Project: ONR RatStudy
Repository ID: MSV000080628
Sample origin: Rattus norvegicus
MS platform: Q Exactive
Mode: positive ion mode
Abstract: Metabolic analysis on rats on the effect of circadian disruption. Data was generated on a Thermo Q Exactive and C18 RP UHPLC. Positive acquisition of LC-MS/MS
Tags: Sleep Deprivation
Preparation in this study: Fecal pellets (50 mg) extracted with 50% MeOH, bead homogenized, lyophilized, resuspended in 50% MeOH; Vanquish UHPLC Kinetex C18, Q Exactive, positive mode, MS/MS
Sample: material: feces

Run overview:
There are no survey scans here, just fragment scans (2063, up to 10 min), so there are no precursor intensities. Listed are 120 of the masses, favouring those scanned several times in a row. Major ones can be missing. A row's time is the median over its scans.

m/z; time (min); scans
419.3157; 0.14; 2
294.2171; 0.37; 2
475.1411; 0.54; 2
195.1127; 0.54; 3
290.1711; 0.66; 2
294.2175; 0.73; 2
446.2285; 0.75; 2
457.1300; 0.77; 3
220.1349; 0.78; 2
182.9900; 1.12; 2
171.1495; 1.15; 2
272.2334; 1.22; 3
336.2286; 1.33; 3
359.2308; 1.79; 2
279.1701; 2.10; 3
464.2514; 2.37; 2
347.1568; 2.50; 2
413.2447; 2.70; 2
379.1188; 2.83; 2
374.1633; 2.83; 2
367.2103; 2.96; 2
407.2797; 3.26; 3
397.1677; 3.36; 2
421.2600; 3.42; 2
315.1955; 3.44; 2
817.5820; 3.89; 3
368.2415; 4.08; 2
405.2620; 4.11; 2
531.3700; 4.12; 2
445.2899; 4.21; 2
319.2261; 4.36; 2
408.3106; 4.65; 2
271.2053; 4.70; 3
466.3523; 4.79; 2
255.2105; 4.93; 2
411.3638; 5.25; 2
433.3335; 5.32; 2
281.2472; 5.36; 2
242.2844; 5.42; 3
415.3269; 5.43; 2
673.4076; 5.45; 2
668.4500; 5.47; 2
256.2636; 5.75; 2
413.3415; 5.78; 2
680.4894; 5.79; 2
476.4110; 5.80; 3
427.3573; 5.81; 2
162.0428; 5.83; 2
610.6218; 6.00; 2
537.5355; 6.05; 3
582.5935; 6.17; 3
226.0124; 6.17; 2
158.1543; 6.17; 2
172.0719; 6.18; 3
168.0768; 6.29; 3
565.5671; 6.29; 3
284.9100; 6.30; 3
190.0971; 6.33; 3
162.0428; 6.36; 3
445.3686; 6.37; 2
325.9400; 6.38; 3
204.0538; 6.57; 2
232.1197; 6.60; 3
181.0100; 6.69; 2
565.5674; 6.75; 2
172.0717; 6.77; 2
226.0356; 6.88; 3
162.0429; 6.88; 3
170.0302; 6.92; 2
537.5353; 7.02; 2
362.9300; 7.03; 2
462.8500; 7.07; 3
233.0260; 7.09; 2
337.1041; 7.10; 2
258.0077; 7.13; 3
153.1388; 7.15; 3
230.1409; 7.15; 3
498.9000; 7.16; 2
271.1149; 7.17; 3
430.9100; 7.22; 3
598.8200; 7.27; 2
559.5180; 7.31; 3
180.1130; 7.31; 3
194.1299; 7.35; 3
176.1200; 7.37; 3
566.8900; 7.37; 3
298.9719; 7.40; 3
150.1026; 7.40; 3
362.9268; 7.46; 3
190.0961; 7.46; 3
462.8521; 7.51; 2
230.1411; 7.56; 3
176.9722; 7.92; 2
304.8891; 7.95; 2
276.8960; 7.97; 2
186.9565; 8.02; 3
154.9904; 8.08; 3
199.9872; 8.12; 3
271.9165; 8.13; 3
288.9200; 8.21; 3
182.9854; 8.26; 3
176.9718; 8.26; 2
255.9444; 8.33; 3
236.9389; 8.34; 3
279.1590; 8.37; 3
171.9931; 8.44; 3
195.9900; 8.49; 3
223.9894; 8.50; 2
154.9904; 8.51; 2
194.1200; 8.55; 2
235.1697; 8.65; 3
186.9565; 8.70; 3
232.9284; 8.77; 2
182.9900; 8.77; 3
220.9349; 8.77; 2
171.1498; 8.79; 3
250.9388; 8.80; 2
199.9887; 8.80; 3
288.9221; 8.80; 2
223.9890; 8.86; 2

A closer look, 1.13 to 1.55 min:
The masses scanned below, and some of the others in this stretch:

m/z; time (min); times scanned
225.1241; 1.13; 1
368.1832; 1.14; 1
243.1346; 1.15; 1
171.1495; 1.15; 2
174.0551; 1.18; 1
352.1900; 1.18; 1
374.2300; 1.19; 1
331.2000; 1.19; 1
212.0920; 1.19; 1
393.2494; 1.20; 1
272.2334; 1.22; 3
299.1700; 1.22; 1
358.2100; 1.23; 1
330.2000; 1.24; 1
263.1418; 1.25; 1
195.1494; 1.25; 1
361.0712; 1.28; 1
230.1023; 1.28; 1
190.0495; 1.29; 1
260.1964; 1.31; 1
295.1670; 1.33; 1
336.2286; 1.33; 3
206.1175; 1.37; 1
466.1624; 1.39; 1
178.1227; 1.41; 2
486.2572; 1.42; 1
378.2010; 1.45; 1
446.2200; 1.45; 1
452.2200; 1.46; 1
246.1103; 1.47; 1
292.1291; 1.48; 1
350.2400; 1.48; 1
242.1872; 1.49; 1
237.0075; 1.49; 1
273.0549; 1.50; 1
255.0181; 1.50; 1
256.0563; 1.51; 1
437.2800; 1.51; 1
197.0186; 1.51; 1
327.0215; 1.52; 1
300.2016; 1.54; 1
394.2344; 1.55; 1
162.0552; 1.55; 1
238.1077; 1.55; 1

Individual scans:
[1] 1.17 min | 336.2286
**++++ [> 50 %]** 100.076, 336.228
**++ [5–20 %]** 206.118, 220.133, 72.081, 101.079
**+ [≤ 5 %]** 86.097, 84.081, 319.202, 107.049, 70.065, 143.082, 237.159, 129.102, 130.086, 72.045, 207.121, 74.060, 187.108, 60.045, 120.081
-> C18H30N3O3+; most likely C18H29N3O3 as [M+H]+. No structure assigned.
Peaks:
  72.081 C4H10N+
  84.081 C5H10N+
  86.097 C5H12N+
  100.076 C5H10NO+
  206.118 C12H16NO2+
  220.133 C13H18NO2+
  336.228 C18H30N3O3+ (precursor)

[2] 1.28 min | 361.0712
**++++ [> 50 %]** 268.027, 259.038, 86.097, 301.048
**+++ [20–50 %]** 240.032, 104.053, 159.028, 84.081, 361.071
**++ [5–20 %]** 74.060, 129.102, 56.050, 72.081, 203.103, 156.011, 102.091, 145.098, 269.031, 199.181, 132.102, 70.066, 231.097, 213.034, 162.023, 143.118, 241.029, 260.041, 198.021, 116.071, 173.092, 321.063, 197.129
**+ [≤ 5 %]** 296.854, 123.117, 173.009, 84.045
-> By mass alone: 116.071 C5H10NO2+, 86.097 C5H12N+, 84.081 C5H10N+, 74.060 C3H8NO+, 72.081 C4H10N+, 70.066 C4H8N+, 56.050 C3H6N+. Often a marker: 86.097 (leucine or isoleucine immonium), 84.081 (lysine or pipecolate immonium); isomers are possible. Candidate ion formulas, none certain: C13H17N2O8S+ 0.15.

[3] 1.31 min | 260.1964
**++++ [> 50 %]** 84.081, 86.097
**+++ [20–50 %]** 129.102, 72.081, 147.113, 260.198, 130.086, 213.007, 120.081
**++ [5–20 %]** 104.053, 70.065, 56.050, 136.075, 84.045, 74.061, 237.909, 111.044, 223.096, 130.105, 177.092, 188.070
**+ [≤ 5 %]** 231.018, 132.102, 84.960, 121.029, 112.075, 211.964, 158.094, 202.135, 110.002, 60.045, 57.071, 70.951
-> C12H26N3O3+; most likely C12H25N3O3 as [M+H]+. No structure assigned. Class: Carboxylic acids and derivatives.
Peaks:
  56.050 C3H6N+
  70.065 C4H8N+
  72.081 C4H10N+
  74.061 C3H8NO+
  84.045 C4H6NO+
  84.081 C5H10N+
  86.097 C5H12N+
  111.044 C6H7O2+
  120.081 C8H10N+
  129.102 C6H13N2O+
  130.086 C6H12NO2+
  136.075 C8H10NO+
  147.113 C6H15N2O2+
  260.198 C12H26N3O3+ (precursor)

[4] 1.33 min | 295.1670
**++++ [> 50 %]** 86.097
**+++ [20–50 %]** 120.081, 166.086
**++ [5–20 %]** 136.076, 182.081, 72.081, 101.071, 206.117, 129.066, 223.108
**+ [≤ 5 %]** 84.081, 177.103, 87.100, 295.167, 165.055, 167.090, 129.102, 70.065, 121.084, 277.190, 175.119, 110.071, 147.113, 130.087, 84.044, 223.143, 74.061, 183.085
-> C15H23N2O4+; most likely C15H22N2O4 as [M+H]+. No structure assigned.
Peaks:
  72.081 C4H10N+
  84.081 C5H10N+
  86.097 C5H12N+
  101.071 C4H9N2O+
  120.081 C8H10N+
  129.066 C5H9N2O2+
  136.076 C8H10NO+
  166.086 C9H12NO2+
  177.103 C10H13N2O+
  182.081 C9H12NO3+
  206.117 C12H16NO2+ loss of C3H7NO2
  223.108 C11H15N2O3+ loss of C4H8O
  295.167 C15H23N2O4+ (precursor)
Chance of each structure for C15H22N2O4 [M+H]+:
  H-Leu-Tyr-OH, CC(C)CC(N)C(=O)NC(Cc1ccc(O)cc1)C(=O)O, p=19%
  Ile-Tyr, CCC(C)C(N)C(=O)NC(Cc1ccc(O)cc1)C(=O)O, p=4%
  other, p=77%

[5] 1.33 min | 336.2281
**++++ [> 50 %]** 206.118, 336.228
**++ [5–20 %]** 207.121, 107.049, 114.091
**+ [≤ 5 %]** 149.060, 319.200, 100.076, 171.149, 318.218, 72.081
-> C18H30N3O3+; most likely C18H29N3O3 as [M+H]+. No structure assigned. Class: Phenols.
Peaks:
  107.049 C7H7O+
  114.091 C6H12NO+
  149.060 C9H9O2+
  206.118 C12H16NO2+
  336.228 C18H30N3O3+ (precursor)
Chance of each structure for C18H29N3O3 [M+H]+:
  CC(=O)NCCCCNCCCNC(=O)CCc1ccc(O)cc1 (in silico), p=22%
  other, p=78%

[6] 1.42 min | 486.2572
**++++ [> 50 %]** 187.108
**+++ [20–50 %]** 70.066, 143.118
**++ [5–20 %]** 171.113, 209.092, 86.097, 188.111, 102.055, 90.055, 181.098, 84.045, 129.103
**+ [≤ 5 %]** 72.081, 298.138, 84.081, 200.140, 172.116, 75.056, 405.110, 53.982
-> The ion is C21H36N5O8+.
Peaks:
  70.066 C4H8N+
  84.045 C4H6NO+
  86.097 C5H12N+
  90.055 C3H8NO2+
  102.055 C4H8NO2+
  129.103 C6H13N2O+
  143.118 C7H15N2O+
  171.113 C8H15N2O2+
  181.098 C9H13N2O2+
  187.108 C8H15N2O3+
  209.092 C10H13N2O3+

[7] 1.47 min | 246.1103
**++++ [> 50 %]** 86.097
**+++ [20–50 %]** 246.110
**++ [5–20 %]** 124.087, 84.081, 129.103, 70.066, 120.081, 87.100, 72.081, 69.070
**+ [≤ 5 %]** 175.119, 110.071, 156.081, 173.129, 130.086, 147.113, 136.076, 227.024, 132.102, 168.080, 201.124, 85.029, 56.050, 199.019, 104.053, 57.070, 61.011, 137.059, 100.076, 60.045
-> Ion formula probably C12H17NNaO3+.
Peaks:
  69.070 C5H9+
  70.066 C4H8N+
  72.081 C4H10N+
  84.081 C5H10N+
  86.097 C5H12N+
  120.081 C8H10N+
  156.081 C11H10N+
  246.110 C12H17NNaO3+ (precursor)

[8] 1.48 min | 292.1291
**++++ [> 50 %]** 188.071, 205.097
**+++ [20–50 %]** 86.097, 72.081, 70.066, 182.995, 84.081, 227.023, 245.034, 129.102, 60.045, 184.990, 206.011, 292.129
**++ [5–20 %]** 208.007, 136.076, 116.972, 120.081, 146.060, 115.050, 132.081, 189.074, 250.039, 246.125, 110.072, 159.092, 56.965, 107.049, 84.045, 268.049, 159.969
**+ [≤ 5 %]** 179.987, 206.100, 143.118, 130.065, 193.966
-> [M+H]+ of C14H17N3O4; a weak lead is NC(CO)C(=O)NC(Cc1c[nH]c2ccccc12)C(=O)O or something close to it. Class: Carboxylic acids and derivatives.
Peaks:
  60.045 C2H6NO+
  70.066 C4H8N+
  72.081 C4H10N+
  84.045 C4H6NO+
  84.081 C5H10N+
  86.097 C5H12N+
  107.049 C7H7O+
  110.072 C5H8N3+
  115.050 C4H7N2O2+
  120.081 C8H10N+
  129.102 C6H13N2O+
  130.065 C9H8N+
  132.081 C9H10N+
  136.076 C8H10NO+
  146.060 C9H8NO+
  159.092 C10H11N2+
  188.071 C11H10NO2+
  205.097 C11H13N2O2+ loss of C3H5NO2
  246.125 C13H16N3O2+ loss of CH2O2
  292.129 C14H18N3O4+ (precursor)

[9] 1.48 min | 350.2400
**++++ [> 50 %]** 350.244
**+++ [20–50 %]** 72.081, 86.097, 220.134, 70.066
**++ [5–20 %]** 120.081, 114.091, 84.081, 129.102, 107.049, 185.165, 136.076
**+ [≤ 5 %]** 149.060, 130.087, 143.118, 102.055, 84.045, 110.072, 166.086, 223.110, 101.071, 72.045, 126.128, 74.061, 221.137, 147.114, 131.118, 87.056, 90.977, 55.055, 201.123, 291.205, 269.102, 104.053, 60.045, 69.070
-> By mass alone: 126.128 C8H16N+, 120.081 C8H10N+, 102.055 C4H8NO2+, 101.071 C4H9N2O+, 87.056 C3H7N2O+, 86.097 C5H12N+, 84.081 C5H10N+, 84.045 C4H6NO+, 74.061 C3H8NO+, 72.081 C4H10N+, 72.045 C3H6NO+, 70.066 C4H8N+. Often a marker: 120.081 (phenylalanine immonium), 86.097 (leucine or isoleucine immonium), 84.081 (lysine or pipecolate immonium); isomers are possible. Candidate ion formulas, none certain: C14H32N5O5+ 0.10.

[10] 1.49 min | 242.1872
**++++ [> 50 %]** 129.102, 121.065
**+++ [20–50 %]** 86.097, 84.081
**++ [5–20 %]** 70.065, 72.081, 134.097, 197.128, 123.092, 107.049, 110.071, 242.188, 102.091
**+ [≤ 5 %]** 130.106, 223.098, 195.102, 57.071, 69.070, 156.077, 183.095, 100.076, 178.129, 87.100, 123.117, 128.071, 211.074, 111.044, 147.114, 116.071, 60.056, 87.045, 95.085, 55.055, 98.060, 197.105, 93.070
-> Ion formula probably C12H24N3O2+. Class: Carboxylic acids and derivatives. This scan alone may not settle the call.
Peaks:
  70.065 C4H8N+
  72.081 C4H10N+
  84.081 C5H10N+
  86.097 C5H12N+
  102.091 C5H12NO+
  107.049 C7H7O+
  110.071 C5H8N3+
  121.065 C8H9O+
  123.092 C7H11N2+
  129.102 C6H13N2O+
  134.097 C9H12N+
  197.128 C10H17N2O2+ loss of C2H7N
  242.188 C12H24N3O2+ (precursor)
Chance of each structure:
  isoleucyl-lysine, CCC(C)C(N)C(=O)NC(CCCCN)C(=O)O as [M+H-H2O]+, p=8%
  3-(4-aminobutyl)-6-(2-methylpropyl)piperazine-2,5-dione, CC(C)CC1NC(=O)C(CCCCN)NC1=O as [M+H]+, p=6%
  other, p=86%

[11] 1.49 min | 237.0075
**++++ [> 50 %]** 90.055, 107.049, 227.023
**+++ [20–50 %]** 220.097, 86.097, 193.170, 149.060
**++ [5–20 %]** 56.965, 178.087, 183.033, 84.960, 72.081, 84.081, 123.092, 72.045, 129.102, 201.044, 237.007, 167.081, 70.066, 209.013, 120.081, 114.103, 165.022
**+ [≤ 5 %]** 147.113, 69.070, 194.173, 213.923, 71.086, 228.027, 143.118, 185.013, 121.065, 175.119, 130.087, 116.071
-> Unassigned.

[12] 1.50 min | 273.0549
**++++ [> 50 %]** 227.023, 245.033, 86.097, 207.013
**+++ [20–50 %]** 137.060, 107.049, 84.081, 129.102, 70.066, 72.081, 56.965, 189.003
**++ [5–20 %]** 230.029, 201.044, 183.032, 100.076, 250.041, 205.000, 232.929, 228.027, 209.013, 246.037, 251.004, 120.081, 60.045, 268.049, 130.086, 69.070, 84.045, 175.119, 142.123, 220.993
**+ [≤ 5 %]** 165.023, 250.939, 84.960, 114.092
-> By mass alone: 120.081 C8H10N+, 84.081 C5H10N+, 84.045 C4H6NO+, 72.081 C4H10N+, 70.066 C4H8N+, 69.070 C5H9+, 60.045 C2H6NO+. Often a marker: 84.081 (lysine or pipecolate immonium), 70.066 (proline immonium); isomers are possible.

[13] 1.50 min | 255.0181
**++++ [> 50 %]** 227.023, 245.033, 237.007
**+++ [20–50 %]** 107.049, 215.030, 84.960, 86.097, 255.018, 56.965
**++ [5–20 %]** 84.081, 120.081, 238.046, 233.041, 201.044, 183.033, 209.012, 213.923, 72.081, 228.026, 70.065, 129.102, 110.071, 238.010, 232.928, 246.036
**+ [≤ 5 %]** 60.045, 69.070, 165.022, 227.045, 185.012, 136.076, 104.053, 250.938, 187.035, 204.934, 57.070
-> Probably not a sample metabolite as such: calcium adduct ion, CaC6H14NO5Cl+.

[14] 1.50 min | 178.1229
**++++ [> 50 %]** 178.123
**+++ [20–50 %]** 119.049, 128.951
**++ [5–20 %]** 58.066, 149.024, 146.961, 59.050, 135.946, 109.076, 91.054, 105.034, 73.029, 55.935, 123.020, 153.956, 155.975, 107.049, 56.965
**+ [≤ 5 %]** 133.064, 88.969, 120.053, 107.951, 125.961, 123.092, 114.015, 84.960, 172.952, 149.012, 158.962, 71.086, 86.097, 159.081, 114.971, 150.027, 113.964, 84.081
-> Tentatively trimethyl(phenacyl)azanium, C[N+](C)(C)CC(=O)c1ccccc1 (C11H16NO, [M]+).

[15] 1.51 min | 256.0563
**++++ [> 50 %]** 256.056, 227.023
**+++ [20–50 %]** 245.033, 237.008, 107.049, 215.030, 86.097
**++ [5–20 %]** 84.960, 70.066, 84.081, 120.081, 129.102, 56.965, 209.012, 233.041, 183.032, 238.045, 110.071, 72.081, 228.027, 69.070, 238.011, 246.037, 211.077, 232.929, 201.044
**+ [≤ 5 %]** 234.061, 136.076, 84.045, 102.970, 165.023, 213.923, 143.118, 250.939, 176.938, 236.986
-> Precursor loses H2O to 238.045. By mass alone: 120.081 C8H10N+, 70.066 C4H8N+. Often a marker: 120.081 (phenylalanine immonium), 70.066 (proline immonium); isomers are possible.

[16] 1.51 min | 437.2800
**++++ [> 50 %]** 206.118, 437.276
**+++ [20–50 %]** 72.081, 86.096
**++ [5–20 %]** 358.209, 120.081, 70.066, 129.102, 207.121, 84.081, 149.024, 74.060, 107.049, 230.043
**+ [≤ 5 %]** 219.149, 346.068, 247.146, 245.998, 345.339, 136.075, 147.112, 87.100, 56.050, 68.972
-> By mass alone: 120.081 C8H10N+, 86.096 C5H12N+, 84.081 C5H10N+, 74.060 C3H8NO+, 72.081 C4H10N+, 70.066 C4H8N+. Often a marker: 120.081 (phenylalanine immonium), 86.096 (leucine or isoleucine immonium), 70.066 (proline immonium); isomers are possible.

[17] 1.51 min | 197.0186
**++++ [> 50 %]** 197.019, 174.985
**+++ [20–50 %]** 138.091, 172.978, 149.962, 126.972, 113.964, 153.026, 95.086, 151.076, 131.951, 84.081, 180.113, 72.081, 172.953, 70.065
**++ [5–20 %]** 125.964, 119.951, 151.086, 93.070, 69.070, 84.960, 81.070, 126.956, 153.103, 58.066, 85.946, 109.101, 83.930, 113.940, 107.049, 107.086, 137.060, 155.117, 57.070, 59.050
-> No confident match or formula.

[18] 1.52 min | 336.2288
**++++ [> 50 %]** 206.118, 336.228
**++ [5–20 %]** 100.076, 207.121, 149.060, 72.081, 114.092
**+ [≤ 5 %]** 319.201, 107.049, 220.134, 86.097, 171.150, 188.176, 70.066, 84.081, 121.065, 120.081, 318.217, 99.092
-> C18H30N3O3+; most likely C18H29N3O3 as [M+H]+. No structure assigned. Class: Phenols.
Peaks:
  72.081 C4H10N+
  100.076 C5H10NO+
  114.092 C6H12NO+
  149.060 C9H9O2+
  206.118 C12H16NO2+
  319.201 C18H27N2O3+ loss of NH3
  336.228 C18H30N3O3+ (precursor)
Chance of each structure for C18H29N3O3 [M+H]+:
  CC(=O)NCCCCNCCCNC(=O)CCc1ccc(O)cc1 (in silico), p=22%
  other, p=78%

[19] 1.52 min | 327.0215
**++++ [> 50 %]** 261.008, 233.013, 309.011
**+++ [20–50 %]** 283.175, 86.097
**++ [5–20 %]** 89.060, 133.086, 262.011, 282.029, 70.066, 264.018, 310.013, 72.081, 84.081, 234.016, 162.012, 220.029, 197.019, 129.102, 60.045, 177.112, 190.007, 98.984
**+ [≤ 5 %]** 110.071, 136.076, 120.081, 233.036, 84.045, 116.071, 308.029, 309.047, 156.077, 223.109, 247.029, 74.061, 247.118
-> Tentatively Hirudonucleodisulfide b, CSc1c(C(O)CO)sc2nc3[nH]c(=O)[nH]c(=O)c3nc12 (C11H10N4O4S2, [M+H]+). Class: Pteridines and derivatives.
Peaks:
  60.045 C2H6NO+
  110.071 C5H8N3+
  120.081 C8H10N+
  136.076 C8H10NO+
  162.012 C7H4N3S+
  197.019 C8H9N2S2+
  233.013 C9H5N4O2S+ loss of C2H6O2S
  309.011 C11H9N4O3S2+ loss of H2O
Chance of each structure for C11H10N4O4S2 [M+H]+:
  Hirudonucleodisulfide b, CSc1c(C(O)CO)sc2nc3[nH]c(=O)[nH]c(=O)c3nc12, p=57%
  other, p=43%

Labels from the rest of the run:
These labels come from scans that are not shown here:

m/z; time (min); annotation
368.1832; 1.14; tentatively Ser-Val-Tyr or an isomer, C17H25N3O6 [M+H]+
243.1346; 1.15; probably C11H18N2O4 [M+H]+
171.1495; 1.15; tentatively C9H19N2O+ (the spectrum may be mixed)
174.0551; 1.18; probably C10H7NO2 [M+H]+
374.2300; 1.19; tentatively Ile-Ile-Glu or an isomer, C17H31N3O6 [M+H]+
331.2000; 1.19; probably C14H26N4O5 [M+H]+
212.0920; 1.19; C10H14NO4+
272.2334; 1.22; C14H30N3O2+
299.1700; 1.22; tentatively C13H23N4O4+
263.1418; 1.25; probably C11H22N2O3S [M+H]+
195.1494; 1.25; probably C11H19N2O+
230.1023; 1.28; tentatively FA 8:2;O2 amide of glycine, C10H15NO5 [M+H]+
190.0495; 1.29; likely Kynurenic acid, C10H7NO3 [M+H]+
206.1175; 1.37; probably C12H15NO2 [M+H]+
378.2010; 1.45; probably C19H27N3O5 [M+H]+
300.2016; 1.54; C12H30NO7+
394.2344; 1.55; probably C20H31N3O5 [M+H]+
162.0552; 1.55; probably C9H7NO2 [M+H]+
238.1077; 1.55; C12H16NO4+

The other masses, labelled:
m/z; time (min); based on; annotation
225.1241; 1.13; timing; probably [M+H-H2O]+ of the molecule that gives 243.1346 (C11H18N2O4)
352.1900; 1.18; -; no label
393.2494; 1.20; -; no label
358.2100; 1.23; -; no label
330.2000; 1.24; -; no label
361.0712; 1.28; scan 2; no label
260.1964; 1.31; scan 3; probably C12H25N3O3 [M+H]+
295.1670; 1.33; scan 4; probably C15H22N2O4 [M+H]+
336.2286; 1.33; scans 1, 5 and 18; probably C18H29N3O3 [M+H]+
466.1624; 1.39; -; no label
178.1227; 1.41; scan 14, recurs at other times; tentatively trimethyl(phenacyl)azanium, C11H16NO [M]+ (perhaps background, or a peak's tail)
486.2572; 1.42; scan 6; C21H36N5O8+
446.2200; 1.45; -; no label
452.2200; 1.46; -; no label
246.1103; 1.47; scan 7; tentatively C12H17NNaO3+
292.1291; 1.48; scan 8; tentatively NC(CO)C(=O)NC(Cc1c[nH]c2ccccc12)C(=O)O or an isomer, C14H17N3O4 [M+H]+
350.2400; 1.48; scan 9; no label
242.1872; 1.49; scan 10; tentatively C12H24N3O2+
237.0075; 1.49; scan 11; no label
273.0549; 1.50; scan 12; no label
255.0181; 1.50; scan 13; probably a calcium adduct ion
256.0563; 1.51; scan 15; no label
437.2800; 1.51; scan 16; no label
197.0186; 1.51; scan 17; no label
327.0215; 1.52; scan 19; tentatively Hirudonucleodisulfide b, C11H10N4O4S2 [M+H]+

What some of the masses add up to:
- At 1.15 min, 2 masses probably come from one molecule, C11H18N2O4: 243.1346 [M+H]+ and 225.1241 [M+H-H2O]+.